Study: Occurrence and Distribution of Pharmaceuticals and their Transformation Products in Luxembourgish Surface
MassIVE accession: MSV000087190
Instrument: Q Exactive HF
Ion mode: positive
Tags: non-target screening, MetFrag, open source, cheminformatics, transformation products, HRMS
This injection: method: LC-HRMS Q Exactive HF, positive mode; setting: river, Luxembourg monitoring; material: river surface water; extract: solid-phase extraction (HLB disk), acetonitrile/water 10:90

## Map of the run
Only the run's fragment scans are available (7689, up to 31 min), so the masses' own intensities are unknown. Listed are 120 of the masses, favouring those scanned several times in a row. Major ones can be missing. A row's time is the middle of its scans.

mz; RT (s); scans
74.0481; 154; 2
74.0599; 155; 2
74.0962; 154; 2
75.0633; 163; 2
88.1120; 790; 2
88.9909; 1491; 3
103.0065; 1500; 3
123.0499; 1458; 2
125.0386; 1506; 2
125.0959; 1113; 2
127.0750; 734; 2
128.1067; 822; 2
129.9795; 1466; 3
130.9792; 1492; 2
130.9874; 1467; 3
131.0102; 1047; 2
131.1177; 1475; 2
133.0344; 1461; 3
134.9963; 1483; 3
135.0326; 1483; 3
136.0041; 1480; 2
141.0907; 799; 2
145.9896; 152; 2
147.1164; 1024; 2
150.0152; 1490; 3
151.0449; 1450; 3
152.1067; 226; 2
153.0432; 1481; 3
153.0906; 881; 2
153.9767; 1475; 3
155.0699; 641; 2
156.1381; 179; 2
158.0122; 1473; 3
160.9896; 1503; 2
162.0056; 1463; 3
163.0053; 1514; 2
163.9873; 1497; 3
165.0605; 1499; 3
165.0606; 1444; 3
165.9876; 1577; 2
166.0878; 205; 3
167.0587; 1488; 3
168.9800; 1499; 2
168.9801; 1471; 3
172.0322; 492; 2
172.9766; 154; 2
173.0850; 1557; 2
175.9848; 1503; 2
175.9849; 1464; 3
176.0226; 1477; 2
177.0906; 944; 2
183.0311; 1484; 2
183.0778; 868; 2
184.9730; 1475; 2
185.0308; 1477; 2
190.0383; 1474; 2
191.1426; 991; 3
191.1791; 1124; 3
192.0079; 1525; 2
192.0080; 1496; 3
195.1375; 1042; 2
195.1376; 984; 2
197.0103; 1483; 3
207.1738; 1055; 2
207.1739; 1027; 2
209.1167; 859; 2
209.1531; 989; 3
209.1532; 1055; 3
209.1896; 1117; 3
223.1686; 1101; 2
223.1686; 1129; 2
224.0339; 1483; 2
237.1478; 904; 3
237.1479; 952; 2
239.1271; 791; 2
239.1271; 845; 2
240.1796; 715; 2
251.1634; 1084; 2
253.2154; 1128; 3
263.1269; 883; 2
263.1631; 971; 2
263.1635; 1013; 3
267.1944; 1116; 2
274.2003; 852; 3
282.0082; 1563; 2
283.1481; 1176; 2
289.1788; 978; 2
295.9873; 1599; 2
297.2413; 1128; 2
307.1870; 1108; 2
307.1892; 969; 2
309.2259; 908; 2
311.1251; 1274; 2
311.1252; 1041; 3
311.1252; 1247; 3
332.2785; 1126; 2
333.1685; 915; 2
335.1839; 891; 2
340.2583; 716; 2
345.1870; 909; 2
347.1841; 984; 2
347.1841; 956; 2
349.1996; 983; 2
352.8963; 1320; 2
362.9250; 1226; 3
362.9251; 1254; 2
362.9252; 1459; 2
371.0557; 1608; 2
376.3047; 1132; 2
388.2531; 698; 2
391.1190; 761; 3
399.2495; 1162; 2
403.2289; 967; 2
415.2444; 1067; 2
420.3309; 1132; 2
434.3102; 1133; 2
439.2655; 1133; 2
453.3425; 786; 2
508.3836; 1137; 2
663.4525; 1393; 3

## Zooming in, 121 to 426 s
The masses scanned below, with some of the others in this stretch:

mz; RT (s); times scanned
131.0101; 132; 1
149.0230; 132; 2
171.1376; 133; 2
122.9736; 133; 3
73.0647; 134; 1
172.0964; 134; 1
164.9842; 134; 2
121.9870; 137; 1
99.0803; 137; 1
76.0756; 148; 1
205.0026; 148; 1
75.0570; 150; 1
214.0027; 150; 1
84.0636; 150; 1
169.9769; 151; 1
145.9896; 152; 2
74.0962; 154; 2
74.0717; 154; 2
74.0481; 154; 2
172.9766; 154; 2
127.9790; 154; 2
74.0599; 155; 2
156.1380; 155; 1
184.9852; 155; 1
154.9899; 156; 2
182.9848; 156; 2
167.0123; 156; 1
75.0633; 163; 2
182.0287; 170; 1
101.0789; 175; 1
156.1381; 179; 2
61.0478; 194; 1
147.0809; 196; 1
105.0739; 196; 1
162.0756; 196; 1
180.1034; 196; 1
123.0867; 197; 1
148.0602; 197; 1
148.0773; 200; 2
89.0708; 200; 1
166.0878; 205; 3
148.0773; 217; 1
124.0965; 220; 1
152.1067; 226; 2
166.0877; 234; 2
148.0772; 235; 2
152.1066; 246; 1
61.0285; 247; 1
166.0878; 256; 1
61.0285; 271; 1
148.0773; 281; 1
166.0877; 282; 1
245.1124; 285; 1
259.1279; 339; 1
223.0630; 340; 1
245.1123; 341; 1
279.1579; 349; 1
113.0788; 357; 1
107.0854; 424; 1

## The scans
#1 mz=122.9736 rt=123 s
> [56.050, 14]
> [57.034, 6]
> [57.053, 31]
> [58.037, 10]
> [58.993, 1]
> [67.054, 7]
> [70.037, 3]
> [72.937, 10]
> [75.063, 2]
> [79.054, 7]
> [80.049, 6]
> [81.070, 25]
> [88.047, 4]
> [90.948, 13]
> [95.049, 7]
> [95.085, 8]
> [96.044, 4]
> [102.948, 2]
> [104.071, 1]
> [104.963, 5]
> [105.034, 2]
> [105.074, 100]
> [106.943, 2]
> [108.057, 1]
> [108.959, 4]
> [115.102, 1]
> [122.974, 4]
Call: Mass differences fit CH4O to 90.948.

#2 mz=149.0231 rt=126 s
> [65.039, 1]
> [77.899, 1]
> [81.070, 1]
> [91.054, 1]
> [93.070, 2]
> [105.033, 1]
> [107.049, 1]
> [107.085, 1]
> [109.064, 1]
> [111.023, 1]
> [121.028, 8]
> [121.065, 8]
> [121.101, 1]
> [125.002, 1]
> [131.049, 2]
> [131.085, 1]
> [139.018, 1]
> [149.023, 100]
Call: Composition C8H5O3+; not identified further. A better scan would help confirm this.

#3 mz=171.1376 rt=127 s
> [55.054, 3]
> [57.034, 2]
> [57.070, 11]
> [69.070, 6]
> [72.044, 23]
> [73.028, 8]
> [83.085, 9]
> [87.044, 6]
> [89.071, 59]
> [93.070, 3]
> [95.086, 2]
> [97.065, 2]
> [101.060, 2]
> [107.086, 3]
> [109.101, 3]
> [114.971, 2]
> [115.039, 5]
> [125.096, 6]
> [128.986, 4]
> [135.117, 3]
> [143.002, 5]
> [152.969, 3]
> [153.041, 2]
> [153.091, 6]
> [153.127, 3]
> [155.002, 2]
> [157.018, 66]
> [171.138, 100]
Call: C10H19O2+; most likely C10H18O2 as [M+H]+. No structure assigned.

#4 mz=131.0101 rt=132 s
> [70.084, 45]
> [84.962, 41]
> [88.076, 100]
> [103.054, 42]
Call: Tentative composition C6H4NaO2+.

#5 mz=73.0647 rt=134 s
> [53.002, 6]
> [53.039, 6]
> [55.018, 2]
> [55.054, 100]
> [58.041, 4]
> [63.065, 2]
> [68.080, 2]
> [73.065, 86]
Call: C4H9O+; most likely C4H8O as [M+H]+. No structure assigned. (p = 0.94).
Assigned peaks:
m/z 55.054 C4H7+ (H2O lost)
m/z 73.065 precursor
Possible structures for C4H8O [M+H]+ (probability):
Tetrahydrofuran, C1CCOC1, p=25%
Butanone, CCC(C)=O, p=8%
2-methylpropanal, CC(C)C=O, p=6%
Cyclobutanol, OC1CCC1, p=3%
other, p=58%

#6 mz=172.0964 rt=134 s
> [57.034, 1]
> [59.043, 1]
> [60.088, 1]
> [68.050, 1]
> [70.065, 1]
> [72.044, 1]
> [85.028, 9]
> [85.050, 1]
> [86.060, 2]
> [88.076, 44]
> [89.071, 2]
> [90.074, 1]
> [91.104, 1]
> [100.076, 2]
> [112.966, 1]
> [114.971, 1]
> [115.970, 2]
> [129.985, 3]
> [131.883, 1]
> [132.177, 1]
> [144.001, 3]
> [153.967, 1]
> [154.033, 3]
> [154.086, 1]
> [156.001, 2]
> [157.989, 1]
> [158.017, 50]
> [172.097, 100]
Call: Composition C8H14NO3+; not identified further. Possibly formed in the source. (p = 0.93).
Assigned peaks:
m/z 85.028 C4H5O2+ (C4H9NO lost)
m/z 88.076 C4H10NO+ (C4H4O2 lost)
m/z 100.076 C5H10NO+ (C3H4O2 lost)
m/z 172.097 precursor

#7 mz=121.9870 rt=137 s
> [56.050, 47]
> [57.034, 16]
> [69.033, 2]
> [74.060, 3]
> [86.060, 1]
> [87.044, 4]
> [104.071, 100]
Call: Not annotated.

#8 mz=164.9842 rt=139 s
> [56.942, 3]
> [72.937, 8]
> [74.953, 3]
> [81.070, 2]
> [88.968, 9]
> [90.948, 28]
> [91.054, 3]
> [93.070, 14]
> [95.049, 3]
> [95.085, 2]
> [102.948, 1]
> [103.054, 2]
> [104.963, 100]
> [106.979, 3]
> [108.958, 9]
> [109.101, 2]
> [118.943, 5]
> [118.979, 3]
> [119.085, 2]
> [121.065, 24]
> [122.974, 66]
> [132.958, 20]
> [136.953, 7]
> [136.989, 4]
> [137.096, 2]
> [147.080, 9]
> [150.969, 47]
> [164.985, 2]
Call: Reads as iron adduct ion (FeC3H9O4+). (p = 0.97)

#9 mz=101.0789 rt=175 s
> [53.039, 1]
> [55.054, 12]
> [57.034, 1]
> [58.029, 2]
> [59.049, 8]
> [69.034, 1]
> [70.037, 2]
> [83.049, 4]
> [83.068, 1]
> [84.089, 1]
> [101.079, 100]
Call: Mass differences fit CH5N to 70.037.

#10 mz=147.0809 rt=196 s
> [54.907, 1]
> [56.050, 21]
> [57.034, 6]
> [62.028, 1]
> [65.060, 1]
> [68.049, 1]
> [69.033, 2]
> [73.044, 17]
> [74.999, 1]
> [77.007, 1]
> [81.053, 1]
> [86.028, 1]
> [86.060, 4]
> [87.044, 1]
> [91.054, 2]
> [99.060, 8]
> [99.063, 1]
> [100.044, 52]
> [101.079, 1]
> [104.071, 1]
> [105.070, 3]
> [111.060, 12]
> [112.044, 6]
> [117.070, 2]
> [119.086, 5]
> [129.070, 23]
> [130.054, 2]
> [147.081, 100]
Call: Tentative composition C10H11O+. A better scan would help confirm this.

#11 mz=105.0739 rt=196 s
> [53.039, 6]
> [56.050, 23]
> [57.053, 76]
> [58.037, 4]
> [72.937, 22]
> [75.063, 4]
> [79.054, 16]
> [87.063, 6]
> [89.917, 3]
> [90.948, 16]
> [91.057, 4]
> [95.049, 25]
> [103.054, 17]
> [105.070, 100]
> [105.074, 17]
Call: Composition C4H10NO2+; not identified further. What was isolated is the M+1 isotope of that ion.

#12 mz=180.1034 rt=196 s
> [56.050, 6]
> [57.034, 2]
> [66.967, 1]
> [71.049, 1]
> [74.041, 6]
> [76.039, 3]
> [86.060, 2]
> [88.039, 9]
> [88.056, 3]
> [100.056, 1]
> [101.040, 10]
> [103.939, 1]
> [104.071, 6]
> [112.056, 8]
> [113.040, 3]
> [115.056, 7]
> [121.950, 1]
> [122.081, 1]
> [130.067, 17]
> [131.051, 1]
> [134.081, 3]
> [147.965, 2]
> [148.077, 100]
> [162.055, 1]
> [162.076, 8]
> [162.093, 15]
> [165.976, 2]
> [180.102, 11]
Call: Mass differences fit H2O to 162.093, CH4O to 148.077. Fragments with one fitting formula: 104.071 C4H10NO2+, 88.039 C3H6NO2+, 56.050 C3H6N+.

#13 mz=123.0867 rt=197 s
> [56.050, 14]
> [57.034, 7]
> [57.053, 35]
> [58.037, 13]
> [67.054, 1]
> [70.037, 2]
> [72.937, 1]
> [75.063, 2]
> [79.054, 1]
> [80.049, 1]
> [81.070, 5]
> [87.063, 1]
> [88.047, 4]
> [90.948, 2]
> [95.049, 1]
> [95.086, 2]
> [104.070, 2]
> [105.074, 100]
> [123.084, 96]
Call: Unassigned.

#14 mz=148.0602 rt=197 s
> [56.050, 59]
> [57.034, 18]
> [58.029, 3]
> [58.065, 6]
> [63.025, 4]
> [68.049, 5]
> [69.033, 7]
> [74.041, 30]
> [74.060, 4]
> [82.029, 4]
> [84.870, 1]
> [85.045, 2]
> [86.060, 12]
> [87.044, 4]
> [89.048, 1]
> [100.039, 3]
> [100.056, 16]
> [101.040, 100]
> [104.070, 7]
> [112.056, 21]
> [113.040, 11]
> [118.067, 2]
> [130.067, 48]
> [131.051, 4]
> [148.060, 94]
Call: C5H10NO4+; most likely C5H9NO4 as [M+H]+. No structure assigned.

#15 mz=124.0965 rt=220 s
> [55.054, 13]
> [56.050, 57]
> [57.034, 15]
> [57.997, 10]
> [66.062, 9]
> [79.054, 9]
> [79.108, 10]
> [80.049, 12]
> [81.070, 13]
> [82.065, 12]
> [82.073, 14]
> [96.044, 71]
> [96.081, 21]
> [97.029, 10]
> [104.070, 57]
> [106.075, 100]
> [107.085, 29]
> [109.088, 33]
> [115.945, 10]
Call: Tentative composition C4H14NO3+. Another ion of the same compound would help confirm this.

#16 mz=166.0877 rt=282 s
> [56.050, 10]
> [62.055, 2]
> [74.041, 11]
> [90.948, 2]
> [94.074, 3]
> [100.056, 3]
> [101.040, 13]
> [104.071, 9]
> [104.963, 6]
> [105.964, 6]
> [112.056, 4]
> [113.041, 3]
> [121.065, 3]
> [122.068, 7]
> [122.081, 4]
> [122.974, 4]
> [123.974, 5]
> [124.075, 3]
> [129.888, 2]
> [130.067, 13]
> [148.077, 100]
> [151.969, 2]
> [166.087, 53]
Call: Mass differences fit H2O to 148.077, 2 H2O to 130.067. Fragments with one fitting formula: 104.071 C4H10NO2+, 56.050 C3H6N+.

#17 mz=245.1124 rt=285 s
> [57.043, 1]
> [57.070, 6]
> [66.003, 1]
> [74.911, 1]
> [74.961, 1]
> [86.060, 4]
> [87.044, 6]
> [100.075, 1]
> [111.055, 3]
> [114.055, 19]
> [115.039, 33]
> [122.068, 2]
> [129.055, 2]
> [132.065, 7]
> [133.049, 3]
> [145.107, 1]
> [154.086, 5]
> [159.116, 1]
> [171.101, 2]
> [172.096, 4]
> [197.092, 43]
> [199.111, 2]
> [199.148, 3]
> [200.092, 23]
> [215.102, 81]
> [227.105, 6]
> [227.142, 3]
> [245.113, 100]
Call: Mass differences fit CH2O to 215.102, CH3NO to 200.092. Ranked ion formulas (unconfirmed): C10H17N2O5+ 0.90. Top candidate: [M+H]+ of C10H16N2O5. Assuming C10H17N2O5+: assigned product ions: 215.102 C9H15N2O4+, 200.092 C9H14NO4+, 197.092 C9H13N2O3+, 172.096 C8H14NO3+, 154.086 C8H12NO2+, 132.065 C5H10NO3+, 115.039 C5H7O3+, 114.055 C5H8NO2+, 87.044 C4H7O2+, 86.060 C4H8NO+, 57.070 C4H9+.

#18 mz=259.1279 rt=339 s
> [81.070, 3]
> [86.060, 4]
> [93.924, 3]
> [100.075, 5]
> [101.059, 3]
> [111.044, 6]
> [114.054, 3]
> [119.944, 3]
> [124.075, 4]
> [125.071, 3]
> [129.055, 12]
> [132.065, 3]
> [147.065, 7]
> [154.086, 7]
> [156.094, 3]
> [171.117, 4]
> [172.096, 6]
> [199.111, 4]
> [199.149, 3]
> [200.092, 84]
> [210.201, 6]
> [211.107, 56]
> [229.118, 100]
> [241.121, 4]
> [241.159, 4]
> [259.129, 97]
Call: Tentative composition C11H19N2O5+. (p = 0.83).
Assigned peaks:
m/z 86.060 C4H8NO+
m/z 100.075 C5H10NO+
m/z 111.044 C6H7O2+
m/z 129.055 C6H9O3+
m/z 147.065 C6H11O4+
m/z 154.086 C8H12NO2+
m/z 172.096 C8H14NO3+ (C3H5NO2 lost)
m/z 200.092 C9H14NO4+ (C2H5NO lost)
m/z 211.107 C10H15N2O3+ (CH4O2 lost)
m/z 229.118 C10H17N2O4+ (CH2O lost)
m/z 259.129 precursor

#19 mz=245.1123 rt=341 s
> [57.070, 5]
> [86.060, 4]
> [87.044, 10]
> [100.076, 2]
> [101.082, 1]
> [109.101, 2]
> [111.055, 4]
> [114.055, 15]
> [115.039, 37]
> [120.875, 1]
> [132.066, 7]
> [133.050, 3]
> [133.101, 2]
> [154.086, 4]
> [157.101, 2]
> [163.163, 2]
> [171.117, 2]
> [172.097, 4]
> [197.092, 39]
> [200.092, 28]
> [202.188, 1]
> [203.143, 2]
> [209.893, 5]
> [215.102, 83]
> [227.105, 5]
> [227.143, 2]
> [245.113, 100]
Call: Mass differences fit CH2O to 215.102, CH3NO to 200.092. Ranked ion formulas (unconfirmed): C10H17N2O5+ 0.85. Top candidate: [M+H]+ of C10H16N2O5. Assuming C10H17N2O5+: assigned product ions: 215.102 C9H15N2O4+, 200.092 C9H14NO4+, 197.092 C9H13N2O3+, 172.097 C8H14NO3+, 154.086 C8H12NO2+, 132.066 C5H10NO3+, 115.039 C5H7O3+, 114.055 C5H8NO2+, 111.055 C5H7N2O+, 87.044 C4H7O2+, 86.060 C4H8NO+, 57.070 C4H9+.

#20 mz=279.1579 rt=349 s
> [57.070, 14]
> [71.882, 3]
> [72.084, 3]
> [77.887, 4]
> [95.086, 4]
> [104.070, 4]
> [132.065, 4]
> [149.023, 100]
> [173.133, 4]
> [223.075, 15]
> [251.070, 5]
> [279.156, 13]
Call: C16H23O4+; most likely C16H22O4 as [M+H]+. No structure assigned. (p = 0.95). Class: Benzene and substituted derivatives.
Assigned peaks:
m/z 57.070 C4H9+
m/z 95.086 C7H11+
m/z 149.023 C8H5O3+
m/z 173.133 C13H17+
m/z 279.156 precursor

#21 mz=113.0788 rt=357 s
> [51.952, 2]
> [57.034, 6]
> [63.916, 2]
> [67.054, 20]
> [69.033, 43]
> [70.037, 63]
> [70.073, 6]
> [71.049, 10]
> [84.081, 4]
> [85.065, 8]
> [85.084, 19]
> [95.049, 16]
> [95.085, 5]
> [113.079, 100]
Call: C6H10NO+; most likely C6H11NO2 as [M+H-H2O]+. No structure assigned. (p = 0.75) Class: Pyrrolidines. What was isolated is the M+1 isotope of that ion.

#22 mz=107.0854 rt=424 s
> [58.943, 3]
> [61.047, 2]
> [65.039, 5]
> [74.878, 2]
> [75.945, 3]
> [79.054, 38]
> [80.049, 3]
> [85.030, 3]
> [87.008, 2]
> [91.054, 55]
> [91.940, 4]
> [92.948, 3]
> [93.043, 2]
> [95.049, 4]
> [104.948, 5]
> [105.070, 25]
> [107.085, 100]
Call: Tentative composition C8H11+. The call may need more than this one scan. (p = 0.69).
Assigned peaks:
m/z 65.039 C5H5+ (C3H6 lost)
m/z 79.054 C6H7+ (C2H4 lost)
m/z 91.054 C7H7+ (CH4 lost)
m/z 107.085 precursor

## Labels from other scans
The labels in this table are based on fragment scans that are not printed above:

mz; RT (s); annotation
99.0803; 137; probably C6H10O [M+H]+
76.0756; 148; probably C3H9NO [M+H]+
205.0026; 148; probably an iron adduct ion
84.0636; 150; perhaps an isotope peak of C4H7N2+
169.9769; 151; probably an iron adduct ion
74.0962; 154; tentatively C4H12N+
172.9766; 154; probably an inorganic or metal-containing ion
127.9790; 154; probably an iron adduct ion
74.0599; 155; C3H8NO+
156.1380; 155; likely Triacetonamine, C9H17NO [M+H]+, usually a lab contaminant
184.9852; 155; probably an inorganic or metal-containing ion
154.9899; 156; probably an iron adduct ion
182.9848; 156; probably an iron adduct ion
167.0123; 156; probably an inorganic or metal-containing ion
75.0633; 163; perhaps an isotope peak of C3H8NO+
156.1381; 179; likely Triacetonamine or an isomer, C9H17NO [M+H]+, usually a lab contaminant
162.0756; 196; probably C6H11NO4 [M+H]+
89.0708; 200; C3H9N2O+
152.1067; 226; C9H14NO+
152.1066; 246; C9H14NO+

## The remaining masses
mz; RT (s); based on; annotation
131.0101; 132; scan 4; tentatively C6H4NaO2+
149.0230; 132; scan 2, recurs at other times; probably C8H5O3+ (perhaps background, or a peak's tail)
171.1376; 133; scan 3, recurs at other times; probably C10H18O2 [M+H]+ (perhaps background, or a peak's tail)
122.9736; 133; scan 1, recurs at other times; unknown (perhaps background, or a peak's tail)
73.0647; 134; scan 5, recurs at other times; probably C4H8O [M+H]+ (perhaps background, or a peak's tail)
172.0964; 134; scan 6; probably C8H14NO3+
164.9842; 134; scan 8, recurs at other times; probably an iron adduct ion (perhaps background, or a peak's tail)
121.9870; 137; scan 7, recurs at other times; unknown (perhaps background, or a peak's tail)
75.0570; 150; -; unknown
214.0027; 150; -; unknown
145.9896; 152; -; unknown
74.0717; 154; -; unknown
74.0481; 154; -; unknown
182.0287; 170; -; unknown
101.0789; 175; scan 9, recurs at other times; unknown (perhaps background, or a peak's tail)
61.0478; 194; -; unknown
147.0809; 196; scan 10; tentatively C10H11O+
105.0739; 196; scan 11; perhaps an isotope peak of C4H10NO2+
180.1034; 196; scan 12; unknown
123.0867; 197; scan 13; unknown
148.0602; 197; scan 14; probably C5H9NO4 [M+H]+
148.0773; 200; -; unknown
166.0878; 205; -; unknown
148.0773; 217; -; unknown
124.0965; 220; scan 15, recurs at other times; tentatively C4H14NO3+ (perhaps background, or a peak's tail)
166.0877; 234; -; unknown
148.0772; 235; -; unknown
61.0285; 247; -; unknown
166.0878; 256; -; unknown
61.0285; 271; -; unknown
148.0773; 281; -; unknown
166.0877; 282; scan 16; unknown
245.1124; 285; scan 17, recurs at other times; unknown (perhaps background, or a peak's tail)
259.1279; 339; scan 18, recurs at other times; tentatively C11H19N2O5+ (perhaps background, or a peak's tail)
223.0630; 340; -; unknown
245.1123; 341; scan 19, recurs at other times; unknown (perhaps background, or a peak's tail)
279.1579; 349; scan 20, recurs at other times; probably C16H22O4 [M+H]+ (perhaps background, or a peak's tail)
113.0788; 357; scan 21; perhaps an isotope peak of C6H10NO+
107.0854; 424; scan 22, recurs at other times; tentatively C8H11+ (perhaps background, or a peak's tail)